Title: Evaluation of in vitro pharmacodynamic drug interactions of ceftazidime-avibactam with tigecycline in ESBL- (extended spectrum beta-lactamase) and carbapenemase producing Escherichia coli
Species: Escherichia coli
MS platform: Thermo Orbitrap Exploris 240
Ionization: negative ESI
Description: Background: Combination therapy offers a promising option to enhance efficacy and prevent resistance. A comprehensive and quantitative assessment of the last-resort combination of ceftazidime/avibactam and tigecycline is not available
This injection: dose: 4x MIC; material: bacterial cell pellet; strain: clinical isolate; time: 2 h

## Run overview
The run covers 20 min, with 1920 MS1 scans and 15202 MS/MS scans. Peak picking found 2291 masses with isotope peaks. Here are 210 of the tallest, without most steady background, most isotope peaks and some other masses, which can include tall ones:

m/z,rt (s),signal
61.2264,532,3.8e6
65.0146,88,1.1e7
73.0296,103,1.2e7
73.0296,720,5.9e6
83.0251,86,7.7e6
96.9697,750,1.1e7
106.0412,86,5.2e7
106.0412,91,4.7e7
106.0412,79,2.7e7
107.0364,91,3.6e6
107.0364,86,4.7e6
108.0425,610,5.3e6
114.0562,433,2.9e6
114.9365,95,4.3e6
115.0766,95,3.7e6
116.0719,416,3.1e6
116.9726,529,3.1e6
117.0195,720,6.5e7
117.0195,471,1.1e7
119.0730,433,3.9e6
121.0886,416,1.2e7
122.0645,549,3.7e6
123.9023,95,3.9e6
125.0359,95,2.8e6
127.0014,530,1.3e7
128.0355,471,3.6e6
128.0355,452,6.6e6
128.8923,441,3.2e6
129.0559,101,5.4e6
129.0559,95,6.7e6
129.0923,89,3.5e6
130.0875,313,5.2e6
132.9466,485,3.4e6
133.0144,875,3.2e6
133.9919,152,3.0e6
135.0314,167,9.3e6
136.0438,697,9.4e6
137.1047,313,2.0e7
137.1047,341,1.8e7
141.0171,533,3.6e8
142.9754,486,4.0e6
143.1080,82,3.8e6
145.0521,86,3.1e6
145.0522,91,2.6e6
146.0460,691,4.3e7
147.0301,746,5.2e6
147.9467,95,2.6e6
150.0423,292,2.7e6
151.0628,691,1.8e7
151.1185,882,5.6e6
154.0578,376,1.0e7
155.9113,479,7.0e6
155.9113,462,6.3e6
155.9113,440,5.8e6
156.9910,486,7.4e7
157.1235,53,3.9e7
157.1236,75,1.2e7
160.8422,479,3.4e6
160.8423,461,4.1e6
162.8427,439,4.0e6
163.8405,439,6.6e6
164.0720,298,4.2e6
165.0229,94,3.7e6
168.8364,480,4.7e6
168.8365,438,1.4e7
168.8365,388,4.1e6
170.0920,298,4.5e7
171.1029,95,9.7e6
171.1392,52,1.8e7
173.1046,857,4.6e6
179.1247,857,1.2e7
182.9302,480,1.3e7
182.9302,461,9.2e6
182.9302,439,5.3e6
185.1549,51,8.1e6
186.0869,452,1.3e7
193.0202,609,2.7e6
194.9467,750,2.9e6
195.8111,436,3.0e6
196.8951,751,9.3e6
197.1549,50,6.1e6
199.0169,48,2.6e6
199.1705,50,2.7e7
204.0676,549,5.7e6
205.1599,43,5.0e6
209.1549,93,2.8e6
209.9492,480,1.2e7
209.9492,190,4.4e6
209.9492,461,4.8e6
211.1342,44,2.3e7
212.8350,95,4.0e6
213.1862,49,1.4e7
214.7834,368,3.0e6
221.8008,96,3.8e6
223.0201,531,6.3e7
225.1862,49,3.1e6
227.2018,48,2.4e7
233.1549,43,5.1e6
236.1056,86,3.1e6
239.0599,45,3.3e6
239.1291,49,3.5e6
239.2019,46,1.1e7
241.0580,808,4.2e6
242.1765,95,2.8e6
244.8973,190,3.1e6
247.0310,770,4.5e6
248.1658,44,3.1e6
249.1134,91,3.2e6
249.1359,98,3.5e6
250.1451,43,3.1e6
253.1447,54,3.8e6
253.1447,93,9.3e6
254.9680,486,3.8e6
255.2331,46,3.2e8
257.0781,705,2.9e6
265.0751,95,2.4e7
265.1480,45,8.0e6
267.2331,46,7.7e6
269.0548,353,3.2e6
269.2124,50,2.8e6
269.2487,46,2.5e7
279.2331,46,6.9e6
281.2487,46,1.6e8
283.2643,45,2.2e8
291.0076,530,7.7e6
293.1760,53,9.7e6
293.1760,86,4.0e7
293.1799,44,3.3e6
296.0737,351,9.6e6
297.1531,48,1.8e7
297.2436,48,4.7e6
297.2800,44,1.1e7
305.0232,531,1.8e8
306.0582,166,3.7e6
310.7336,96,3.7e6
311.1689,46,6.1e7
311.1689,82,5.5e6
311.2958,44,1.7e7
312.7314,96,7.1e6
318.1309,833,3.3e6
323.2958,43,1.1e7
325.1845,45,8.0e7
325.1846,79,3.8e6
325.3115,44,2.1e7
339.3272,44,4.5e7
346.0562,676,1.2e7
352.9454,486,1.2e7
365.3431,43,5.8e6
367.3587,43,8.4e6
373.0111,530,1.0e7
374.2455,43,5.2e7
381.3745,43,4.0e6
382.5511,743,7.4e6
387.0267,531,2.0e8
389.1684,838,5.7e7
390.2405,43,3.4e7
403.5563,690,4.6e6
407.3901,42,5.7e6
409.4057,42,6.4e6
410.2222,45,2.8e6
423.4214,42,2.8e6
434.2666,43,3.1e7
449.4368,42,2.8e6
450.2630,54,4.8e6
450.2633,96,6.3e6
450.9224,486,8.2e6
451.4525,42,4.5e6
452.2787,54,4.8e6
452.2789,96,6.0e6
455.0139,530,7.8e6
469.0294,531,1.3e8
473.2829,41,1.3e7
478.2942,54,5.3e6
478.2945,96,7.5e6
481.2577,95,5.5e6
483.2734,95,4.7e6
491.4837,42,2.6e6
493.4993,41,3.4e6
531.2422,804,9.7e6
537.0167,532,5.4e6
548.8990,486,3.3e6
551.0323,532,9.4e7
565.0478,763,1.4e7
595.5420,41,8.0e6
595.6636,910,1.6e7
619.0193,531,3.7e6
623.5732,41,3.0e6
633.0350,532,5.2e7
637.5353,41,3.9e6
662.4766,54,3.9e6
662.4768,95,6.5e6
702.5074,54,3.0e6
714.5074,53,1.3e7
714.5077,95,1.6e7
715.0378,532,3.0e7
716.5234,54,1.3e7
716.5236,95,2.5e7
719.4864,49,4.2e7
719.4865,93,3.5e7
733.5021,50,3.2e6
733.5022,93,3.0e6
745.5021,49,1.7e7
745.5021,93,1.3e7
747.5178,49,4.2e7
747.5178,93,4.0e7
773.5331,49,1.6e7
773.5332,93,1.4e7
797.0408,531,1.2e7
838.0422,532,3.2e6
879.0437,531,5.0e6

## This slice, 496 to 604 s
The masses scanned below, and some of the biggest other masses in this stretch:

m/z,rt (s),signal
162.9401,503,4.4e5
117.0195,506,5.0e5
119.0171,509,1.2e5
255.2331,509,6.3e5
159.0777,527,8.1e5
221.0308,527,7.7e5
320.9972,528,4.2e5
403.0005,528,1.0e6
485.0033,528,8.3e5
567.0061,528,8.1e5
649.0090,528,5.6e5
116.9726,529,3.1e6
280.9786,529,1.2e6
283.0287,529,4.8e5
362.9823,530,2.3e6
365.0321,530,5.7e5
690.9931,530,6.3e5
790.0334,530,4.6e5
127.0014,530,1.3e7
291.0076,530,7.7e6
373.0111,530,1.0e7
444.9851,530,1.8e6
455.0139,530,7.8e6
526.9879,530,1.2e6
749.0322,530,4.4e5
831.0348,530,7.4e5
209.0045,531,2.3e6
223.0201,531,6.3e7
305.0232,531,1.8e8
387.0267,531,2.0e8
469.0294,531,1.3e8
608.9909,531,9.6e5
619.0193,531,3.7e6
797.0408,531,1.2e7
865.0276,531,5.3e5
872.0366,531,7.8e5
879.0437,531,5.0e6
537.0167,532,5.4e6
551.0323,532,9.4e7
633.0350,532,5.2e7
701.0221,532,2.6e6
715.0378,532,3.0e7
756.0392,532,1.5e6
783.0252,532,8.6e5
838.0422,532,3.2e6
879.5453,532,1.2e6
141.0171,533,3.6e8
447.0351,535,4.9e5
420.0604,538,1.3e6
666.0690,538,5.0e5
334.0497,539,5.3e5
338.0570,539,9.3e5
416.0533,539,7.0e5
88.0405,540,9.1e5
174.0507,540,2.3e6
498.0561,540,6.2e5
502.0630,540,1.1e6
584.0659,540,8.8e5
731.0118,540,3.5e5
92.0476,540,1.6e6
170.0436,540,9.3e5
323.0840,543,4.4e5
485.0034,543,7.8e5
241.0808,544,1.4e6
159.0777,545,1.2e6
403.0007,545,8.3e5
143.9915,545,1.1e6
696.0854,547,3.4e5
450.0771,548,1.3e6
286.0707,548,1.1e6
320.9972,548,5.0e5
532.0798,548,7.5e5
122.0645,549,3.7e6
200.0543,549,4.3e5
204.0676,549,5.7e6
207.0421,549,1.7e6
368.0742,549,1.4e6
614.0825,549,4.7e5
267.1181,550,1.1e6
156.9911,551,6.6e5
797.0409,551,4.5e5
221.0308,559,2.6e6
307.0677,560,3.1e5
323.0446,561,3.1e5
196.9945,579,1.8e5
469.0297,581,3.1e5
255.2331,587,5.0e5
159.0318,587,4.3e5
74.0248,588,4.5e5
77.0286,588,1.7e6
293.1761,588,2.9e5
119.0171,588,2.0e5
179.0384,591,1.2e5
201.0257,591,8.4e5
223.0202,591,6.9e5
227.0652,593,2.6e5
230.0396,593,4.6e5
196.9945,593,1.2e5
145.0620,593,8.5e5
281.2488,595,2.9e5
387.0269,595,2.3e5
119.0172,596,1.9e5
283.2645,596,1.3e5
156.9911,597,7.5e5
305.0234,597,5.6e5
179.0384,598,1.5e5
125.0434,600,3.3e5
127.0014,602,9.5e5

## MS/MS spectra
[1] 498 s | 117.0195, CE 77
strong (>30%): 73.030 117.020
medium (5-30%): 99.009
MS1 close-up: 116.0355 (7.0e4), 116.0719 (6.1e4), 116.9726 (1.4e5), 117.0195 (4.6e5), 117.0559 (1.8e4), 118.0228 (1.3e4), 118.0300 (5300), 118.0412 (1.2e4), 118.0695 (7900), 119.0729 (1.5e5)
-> Tentatively Succinic acid, O=C(O)CCC(=O)O (C4H6O4, [M-H]-).
Ranked candidates for C4H6O4 [M-H]-: Succinic acid, O=C(O)CCC(=O)O: 0.50 | other: 0.50
Peak formulas, by exact mass: m/z 117.020 precursor | m/z 99.009 C4H3O3- (loss of H2O) | m/z 73.030 C3H5O2- (loss of CO2)

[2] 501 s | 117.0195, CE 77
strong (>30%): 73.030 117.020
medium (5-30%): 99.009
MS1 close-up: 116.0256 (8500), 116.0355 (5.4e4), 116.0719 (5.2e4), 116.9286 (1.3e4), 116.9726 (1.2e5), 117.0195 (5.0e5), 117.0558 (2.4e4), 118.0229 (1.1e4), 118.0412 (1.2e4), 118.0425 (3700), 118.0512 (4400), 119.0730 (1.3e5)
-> Tentatively Succinic acid, O=C(O)CCC(=O)O (C4H6O4, [M-H]-).
Ranked candidates for C4H6O4 [M-H]-: Succinic acid, O=C(O)CCC(=O)O: 0.50 | other: 0.50
Peak formulas, by exact mass: m/z 117.020 precursor | m/z 99.009 C4H3O3- (loss of H2O) | m/z 73.030 C3H5O2- (loss of CO2)

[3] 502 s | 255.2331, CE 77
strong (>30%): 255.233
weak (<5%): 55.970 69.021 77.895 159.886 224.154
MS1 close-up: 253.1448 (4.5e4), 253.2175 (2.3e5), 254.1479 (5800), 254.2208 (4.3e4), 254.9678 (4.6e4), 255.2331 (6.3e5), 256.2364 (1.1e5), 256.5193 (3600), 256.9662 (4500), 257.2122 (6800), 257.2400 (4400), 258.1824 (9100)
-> Ion formula C16H31O2-; adduct and structure open.

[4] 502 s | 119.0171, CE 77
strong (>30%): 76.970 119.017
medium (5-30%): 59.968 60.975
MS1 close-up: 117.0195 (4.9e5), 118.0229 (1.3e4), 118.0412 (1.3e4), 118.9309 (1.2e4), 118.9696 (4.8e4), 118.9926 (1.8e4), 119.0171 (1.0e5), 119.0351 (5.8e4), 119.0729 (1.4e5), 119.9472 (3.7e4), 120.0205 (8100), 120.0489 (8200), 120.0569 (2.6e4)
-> Tentative composition C4H7O2S-. Class: Sulfonyls. The spectrum may be mixed.
Peak formulas, by exact mass: m/z 119.017 precursor | m/z 76.970 CHO2S- (loss of C3H6) | m/z 60.975 CHOS- (loss of C3H6O)

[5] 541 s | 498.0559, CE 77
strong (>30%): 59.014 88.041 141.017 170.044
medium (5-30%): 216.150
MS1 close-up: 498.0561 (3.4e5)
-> No confident match or formula.

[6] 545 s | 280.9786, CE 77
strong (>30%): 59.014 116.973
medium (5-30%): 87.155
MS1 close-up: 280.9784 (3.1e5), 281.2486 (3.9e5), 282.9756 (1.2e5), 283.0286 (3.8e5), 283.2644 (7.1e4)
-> Reads as salt cluster ion (C6H9O6ClNa3-). The spectrum may be mixed.

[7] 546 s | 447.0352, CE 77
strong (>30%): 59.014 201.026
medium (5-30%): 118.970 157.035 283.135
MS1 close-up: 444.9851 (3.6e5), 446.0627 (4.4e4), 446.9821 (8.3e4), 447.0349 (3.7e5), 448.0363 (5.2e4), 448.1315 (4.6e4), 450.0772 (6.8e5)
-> Tentative formulas, best first: C17H12N4O9P-, score 0.49; C16H16O13P-, score 0.13.

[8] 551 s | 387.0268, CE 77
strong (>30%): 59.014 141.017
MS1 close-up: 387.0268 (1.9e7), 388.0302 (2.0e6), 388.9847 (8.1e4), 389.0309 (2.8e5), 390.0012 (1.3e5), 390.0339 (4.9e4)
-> Reads as salt cluster ion (C10H15O10Na4-).

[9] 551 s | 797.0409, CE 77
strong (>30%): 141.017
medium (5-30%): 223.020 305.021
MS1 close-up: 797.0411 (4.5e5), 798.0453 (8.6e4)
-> Reads as salt cluster ion (C20H30O20Na9-).

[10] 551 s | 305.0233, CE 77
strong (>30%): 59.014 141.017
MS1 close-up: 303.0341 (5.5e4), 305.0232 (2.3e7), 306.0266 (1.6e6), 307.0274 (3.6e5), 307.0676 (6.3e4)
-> Reads as salt cluster ion (C8H12O8Na3-).

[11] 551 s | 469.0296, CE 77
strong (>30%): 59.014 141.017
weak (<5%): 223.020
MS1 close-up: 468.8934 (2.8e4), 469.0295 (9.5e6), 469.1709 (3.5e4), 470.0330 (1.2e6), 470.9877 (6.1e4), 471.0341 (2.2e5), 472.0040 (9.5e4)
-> Reads as salt cluster ion (C12H18O12Na5-).

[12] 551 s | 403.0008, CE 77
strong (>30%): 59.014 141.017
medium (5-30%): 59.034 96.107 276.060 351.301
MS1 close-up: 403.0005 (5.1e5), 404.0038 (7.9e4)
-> Reads as salt cluster ion (C8H15O12PNa3-).

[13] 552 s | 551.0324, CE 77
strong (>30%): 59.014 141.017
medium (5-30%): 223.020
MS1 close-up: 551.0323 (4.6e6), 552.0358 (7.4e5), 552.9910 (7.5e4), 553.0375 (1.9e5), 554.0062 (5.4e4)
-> Reads as salt cluster ion (C14H21O14Na6-).

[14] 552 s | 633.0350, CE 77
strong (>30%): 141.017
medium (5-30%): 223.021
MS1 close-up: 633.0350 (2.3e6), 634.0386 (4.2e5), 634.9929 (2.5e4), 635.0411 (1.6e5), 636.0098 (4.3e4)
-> Reads as salt cluster ion (C16H24O16Na7-).

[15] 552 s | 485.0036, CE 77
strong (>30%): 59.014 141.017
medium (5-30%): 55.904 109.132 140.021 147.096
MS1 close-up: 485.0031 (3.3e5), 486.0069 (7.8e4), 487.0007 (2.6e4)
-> Reads as salt cluster ion (C12H18O12Na4K-).

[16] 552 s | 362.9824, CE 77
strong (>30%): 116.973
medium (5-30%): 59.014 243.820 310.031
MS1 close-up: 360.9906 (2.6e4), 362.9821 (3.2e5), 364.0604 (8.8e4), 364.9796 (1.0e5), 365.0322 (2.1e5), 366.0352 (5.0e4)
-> Likely inorganic or metal-containing ion.

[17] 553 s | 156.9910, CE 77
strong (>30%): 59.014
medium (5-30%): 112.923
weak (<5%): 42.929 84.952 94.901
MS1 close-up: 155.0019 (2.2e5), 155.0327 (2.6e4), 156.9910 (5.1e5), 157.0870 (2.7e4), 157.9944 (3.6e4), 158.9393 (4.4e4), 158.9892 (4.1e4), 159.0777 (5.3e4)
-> Losses from the precursor: H3PO4 to 59.014.

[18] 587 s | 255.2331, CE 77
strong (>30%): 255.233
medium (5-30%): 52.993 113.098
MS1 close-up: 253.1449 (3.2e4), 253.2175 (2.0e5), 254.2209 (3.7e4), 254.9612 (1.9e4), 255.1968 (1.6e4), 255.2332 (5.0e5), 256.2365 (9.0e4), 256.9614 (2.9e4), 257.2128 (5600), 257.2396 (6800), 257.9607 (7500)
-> Tentative composition C16H31O2-. A better scan would help confirm this.

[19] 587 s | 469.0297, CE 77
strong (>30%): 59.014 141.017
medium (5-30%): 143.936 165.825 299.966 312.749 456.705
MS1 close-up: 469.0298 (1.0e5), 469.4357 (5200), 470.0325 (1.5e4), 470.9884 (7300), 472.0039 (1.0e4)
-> Reads as salt cluster ion (C12H18O12Na5-).

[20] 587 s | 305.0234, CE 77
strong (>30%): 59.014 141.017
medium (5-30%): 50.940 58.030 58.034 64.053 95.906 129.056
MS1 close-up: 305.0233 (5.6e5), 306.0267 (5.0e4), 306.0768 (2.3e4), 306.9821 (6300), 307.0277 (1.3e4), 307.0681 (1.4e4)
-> Reads as salt cluster ion (C8H12O8Na3-).

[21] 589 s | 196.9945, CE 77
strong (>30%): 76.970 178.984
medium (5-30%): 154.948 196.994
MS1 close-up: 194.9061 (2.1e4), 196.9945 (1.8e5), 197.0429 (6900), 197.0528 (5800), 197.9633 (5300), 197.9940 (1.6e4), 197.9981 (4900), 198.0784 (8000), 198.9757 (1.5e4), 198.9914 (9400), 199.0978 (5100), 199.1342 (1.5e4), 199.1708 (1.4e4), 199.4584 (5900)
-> Likely inorganic or metal-containing ion. A better scan would help confirm this.

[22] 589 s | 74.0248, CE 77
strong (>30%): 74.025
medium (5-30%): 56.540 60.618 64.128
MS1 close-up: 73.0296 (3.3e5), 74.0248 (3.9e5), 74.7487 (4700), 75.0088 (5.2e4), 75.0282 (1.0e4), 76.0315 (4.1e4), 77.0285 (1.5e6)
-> Tentative composition C2H4NO2-. Possibly formed in the source.

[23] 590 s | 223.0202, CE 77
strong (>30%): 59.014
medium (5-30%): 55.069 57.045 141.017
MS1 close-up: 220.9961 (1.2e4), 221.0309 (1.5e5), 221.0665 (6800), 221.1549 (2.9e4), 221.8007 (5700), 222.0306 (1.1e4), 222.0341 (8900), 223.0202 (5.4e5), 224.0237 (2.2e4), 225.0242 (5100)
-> Reads as salt cluster ion (C6H9O6Na2-). A better scan would help confirm this.

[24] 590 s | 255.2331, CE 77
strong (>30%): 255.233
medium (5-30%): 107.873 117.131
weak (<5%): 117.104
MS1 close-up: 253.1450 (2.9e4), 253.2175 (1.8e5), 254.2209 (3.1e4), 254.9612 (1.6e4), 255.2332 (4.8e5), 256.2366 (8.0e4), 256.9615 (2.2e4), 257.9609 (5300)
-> Ion formula C16H31O2-; adduct and structure open.

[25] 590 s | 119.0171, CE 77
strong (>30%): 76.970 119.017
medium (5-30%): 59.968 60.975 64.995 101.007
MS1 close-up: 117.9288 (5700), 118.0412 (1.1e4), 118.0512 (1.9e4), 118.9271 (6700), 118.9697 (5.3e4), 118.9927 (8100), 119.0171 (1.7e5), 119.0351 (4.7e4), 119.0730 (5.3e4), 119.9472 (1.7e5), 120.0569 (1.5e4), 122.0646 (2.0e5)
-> Tentative composition C4H7O2S-. Class: Sulfonyls. The spectrum may be mixed.
Peak formulas, by exact mass: m/z 119.017 precursor | m/z 101.007 C4H5OS- (loss of H2O) | m/z 76.970 CHO2S- (loss of C3H6) | m/z 60.975 CHOS- (loss of C3H6O)

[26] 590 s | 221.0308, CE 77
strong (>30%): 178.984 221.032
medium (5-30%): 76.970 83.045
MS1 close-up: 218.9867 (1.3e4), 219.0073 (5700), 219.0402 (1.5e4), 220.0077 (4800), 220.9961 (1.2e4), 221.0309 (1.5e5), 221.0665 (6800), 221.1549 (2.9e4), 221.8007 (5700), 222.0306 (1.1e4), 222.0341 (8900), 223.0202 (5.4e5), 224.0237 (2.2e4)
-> Likely inorganic or metal-containing ion. A better scan would help confirm this.

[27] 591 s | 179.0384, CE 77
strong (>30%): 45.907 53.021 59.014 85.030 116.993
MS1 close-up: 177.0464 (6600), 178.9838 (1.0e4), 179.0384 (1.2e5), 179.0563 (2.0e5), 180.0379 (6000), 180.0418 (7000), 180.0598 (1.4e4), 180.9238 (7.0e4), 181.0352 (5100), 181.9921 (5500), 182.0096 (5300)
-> Likely formula C6H12O4S ([M-H]-, ion C6H11O4S-). The spectrum may be mixed.
Ranked candidates for C6H12O4S [M-H]-: 5-(2-sulfanylethyl)oxolane-2,3,4-triol, OC1OC(CCS)C(O)C1O: 0.08 | 6-(hydroxymethyl)-2-sulfanyloxane-3,4-diol, OCC1CC(O)C(O)C(S)O1: 0.06 | CC(O)(C=S)C(O)C(O)CO: 0.03 | other: 0.83
Peak formulas, by exact mass: m/z 85.030 C4H5O2- (loss of C2H6O2S) | m/z 59.014 C2H3O2- (loss of C4H8O2S)

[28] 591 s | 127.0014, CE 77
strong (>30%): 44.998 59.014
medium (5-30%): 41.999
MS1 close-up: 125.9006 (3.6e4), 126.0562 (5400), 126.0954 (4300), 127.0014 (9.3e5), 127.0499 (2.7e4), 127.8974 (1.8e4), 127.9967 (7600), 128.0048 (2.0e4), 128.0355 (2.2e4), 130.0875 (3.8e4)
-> Reads as salt cluster ion (C3H4O4Na-).

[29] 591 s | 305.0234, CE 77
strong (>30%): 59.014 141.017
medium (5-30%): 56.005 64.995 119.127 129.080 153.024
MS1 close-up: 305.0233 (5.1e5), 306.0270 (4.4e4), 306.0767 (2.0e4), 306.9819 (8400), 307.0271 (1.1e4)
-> Reads as salt cluster ion (C8H12O8Na3-). A better scan would help confirm this.

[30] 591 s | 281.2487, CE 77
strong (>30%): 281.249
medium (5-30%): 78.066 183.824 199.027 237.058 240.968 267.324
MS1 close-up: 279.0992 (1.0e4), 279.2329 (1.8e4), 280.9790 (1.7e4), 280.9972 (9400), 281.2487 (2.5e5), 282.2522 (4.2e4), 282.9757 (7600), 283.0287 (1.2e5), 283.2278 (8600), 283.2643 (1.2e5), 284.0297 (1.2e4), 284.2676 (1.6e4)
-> Tentative composition C18H33O2-.

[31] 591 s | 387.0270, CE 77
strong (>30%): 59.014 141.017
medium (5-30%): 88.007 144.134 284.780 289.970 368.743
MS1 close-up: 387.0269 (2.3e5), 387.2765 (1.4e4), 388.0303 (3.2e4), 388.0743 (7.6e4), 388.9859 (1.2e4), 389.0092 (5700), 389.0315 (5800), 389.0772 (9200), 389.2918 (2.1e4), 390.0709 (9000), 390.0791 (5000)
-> Reads as salt cluster ion (C10H15O10Na4-). A better scan would help confirm this.

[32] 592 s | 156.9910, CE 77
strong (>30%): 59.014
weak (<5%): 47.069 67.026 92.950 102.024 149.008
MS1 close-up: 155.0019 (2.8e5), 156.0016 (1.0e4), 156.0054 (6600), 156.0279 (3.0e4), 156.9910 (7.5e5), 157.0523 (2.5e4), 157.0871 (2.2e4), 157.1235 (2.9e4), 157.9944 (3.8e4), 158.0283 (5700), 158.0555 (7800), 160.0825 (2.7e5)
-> Losses from the precursor: H3PO4 to 59.014.

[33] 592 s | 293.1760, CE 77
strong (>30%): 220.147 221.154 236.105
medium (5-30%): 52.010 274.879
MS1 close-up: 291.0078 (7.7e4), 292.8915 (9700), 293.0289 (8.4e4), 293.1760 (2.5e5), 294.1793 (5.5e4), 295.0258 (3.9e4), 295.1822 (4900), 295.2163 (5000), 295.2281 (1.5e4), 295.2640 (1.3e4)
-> Tentative formulas, best first: C17H25O4-, score 0.89.

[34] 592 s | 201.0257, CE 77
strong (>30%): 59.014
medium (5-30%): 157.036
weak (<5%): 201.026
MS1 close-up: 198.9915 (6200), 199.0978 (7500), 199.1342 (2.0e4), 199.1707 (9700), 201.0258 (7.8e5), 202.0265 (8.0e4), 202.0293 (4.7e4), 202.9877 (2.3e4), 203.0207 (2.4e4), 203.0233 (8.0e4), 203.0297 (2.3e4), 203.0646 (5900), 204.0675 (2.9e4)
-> Tentative formulas, best first: C5H13O4S2-, score 0.09.

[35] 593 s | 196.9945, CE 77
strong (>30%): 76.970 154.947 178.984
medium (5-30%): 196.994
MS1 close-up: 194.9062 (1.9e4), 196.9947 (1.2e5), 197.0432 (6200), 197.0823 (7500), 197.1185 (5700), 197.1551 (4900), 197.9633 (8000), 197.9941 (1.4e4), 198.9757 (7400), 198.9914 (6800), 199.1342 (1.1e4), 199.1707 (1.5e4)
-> Likely inorganic or metal-containing ion. A better scan would help confirm this.

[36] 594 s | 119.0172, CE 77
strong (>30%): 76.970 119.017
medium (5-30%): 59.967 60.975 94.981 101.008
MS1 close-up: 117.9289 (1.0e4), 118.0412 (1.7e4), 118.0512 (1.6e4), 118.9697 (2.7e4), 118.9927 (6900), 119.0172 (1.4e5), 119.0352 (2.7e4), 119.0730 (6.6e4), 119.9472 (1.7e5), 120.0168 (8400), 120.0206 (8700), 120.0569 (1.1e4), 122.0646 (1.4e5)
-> Tentative composition C4H7O2S-. Class: Sulfonyls.
Peak formulas, by exact mass: m/z 119.017 precursor | m/z 76.970 CHO2S- (loss of C3H6) | m/z 60.975 CHOS- (loss of C3H6O)

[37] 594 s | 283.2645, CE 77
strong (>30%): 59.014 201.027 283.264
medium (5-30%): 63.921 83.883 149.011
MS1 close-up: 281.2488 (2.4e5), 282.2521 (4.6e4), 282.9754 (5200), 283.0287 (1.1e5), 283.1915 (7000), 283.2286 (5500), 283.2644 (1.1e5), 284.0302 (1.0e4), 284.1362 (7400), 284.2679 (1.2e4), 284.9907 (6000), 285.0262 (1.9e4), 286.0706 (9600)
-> Ion formula C18H35O2-; adduct and structure open. The spectrum may be mixed.

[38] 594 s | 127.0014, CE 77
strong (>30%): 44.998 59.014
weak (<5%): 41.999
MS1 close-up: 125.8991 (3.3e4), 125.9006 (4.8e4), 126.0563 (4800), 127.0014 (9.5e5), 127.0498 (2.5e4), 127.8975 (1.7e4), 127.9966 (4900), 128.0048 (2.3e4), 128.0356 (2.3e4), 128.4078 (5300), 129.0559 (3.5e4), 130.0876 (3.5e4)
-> Reads as salt cluster ion (C3H4O4Na-).

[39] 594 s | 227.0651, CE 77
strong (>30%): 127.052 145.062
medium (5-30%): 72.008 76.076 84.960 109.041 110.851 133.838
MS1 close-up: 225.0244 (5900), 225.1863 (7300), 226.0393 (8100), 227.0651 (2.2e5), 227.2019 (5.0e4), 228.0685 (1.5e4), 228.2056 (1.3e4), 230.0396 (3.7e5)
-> No confident match or formula.

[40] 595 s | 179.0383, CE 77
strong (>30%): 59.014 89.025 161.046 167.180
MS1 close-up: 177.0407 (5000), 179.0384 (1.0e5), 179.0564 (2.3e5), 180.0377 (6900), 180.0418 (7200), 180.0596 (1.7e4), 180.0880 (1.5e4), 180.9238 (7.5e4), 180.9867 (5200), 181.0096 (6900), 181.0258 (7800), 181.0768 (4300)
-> Likely formula C6H12O4S ([M-H]-, ion C6H11O4S-). The spectrum may be mixed.
Ranked candidates for C6H12O4S [M-H]-: CC(O)(C=S)C(O)C(O)CO: 0.26 | 3,4,5,6-tetrahydroxyhexane-2-thione, CC(=S)C(O)C(O)C(O)CO: 0.06 | other: 0.68
Peak formulas, by exact mass: m/z 89.025 C3H5O3- (loss of C3H6OS) | m/z 59.014 C2H3O2- (loss of C4H8O2S)

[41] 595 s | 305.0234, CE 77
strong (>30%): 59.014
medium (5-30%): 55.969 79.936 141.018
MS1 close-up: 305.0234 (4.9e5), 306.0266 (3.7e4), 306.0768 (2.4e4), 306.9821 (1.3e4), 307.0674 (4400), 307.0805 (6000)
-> Reads as salt cluster ion (C8H12O8Na3-). A better scan would help confirm this.

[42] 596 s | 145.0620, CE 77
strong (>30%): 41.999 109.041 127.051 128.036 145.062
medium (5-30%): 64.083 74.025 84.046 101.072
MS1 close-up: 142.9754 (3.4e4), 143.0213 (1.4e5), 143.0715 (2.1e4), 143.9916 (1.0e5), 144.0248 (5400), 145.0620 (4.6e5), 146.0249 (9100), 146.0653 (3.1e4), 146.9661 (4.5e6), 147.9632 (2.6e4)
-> C5H10N2O3, seen as [M-H]-. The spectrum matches Glutamine, N=C(O)CCC(N)C(=O)O (MSI level 2). Could also be Ala-gly (CC(N)C(O)=NCC(=O)O). Belongs to Carboxylic acids and derivatives.
Peak formulas, by exact mass: m/z 145.062 precursor | m/z 128.036 C5H6NO3- (loss of NH3) | m/z 127.051 C5H7N2O2- (loss of H2O) | m/z 109.041 C5H5N2O- (loss of 2 H2O) | m/z 101.072 C4H9N2O- (loss of CO2) | m/z 84.046 C4H6NO- (loss of CH3NO2) | m/z 74.025 C2H4NO2- (loss of C3H5NO)

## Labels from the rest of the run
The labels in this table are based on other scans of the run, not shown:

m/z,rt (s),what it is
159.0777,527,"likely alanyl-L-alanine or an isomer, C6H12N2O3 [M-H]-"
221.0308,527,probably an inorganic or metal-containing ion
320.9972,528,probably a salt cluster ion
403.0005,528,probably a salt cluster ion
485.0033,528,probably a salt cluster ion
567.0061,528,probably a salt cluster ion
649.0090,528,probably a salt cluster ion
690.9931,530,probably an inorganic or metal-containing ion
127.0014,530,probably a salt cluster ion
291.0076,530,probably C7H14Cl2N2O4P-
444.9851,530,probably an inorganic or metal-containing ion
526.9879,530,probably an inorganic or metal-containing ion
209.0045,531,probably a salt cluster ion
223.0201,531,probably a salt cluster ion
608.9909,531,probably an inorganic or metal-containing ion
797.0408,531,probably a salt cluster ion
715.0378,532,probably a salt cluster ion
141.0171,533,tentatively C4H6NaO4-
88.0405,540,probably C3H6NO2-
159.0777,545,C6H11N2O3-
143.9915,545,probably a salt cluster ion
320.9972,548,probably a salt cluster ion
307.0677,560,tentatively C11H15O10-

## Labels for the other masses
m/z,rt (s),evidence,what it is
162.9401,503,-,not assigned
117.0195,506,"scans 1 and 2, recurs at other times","tentatively Succinic acid, C4H6O4 [M-H]- (perhaps background, or a peak's tail)"
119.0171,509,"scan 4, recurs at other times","tentatively C4H7O2S- (the spectrum may be mixed) (perhaps background, or a peak's tail)"
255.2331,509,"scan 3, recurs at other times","probably C16H31O2- (perhaps background, or a peak's tail)"
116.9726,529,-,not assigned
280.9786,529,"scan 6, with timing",probably [M+Cl]- of the molecule that gives 291.0076 (C6H13Cl2N2O2P)
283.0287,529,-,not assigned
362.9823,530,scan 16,probably an inorganic or metal-containing ion
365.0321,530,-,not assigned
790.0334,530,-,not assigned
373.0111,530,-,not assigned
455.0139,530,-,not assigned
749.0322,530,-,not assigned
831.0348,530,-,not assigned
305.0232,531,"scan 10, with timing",probably [M+CH3COO]- of the molecule that gives 291.0076 (C6H13Cl2N2O2P)
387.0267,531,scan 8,probably a salt cluster ion
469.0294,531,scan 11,probably a salt cluster ion
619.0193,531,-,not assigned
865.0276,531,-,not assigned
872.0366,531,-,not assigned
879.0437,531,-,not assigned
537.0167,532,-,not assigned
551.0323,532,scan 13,probably a salt cluster ion
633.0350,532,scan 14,probably a salt cluster ion
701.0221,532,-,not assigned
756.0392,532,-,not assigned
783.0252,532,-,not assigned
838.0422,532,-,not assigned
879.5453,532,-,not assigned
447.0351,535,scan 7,not assigned
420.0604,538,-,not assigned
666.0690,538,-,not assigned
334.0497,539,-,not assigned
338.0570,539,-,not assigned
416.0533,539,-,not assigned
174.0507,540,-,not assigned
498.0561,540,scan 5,not assigned
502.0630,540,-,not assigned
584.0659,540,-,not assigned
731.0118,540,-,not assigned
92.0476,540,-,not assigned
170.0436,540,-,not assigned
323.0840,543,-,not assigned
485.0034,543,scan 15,probably a salt cluster ion
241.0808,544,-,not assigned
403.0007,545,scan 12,probably a salt cluster ion
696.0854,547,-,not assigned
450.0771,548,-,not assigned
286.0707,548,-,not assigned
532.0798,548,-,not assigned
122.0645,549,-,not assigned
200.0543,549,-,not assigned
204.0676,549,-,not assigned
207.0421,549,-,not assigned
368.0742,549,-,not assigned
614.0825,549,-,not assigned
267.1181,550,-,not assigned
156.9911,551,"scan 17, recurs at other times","not assigned (perhaps background, or a peak's tail)"
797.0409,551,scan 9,probably a salt cluster ion
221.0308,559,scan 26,probably an inorganic or metal-containing ion
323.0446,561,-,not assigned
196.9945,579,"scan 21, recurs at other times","probably an inorganic or metal-containing ion (perhaps background, or a peak's tail)"
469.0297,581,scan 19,probably a salt cluster ion
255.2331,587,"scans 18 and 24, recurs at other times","tentatively C16H31O2- (perhaps background, or a peak's tail)"
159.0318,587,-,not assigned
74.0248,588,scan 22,tentatively C2H4NO2-
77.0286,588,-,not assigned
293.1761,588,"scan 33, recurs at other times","not assigned (perhaps background, or a peak's tail)"
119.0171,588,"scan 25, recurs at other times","tentatively C4H7O2S- (the spectrum may be mixed) (perhaps background, or a peak's tail)"
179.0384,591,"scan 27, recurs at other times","probably C6H12O4S [M-H]- (the spectrum may be mixed) (perhaps background, or a peak's tail)"
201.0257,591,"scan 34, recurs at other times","not assigned (perhaps background, or a peak's tail)"
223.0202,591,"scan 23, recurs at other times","probably a salt cluster ion (perhaps background, or a peak's tail)"
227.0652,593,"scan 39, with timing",probably [M-H+CH3COONa]- of the molecule that gives 145.0620 (putatively Glutamine or an isomer)
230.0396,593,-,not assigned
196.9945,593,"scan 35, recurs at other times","probably an inorganic or metal-containing ion (perhaps background, or a peak's tail)"
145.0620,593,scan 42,"putatively Glutamine or an isomer, C5H10N2O3 [M-H]-"
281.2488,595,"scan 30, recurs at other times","tentatively C18H33O2- (perhaps background, or a peak's tail)"
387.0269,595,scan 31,probably a salt cluster ion
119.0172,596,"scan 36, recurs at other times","tentatively C4H7O2S- (perhaps background, or a peak's tail)"
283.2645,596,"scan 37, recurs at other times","probably C18H35O2- (the spectrum may be mixed) (perhaps background, or a peak's tail)"
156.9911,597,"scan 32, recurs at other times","not assigned (perhaps background, or a peak's tail)"
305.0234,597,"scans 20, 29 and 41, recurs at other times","probably a salt cluster ion (perhaps background, or a peak's tail)"
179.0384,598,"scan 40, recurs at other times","probably C6H12O4S [M-H]- (the spectrum may be mixed) (perhaps background, or a peak's tail)"
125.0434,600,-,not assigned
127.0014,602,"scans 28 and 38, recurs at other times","probably a salt cluster ion (perhaps background, or a peak's tail)"

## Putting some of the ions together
- At 530 s, 3 masses probably come from one molecule, C6H13Cl2N2O2P: 291.0076 [M+HCOO]-, 305.0232 [M+CH3COO]- and 280.9786 [M+Cl]-.
- At 593 s, 2 masses probably come from one molecule, putatively Glutamine or an isomer (C5H10N2O3): 145.0620 [M-H]- and 227.0652 [M-H+CH3COONa]-.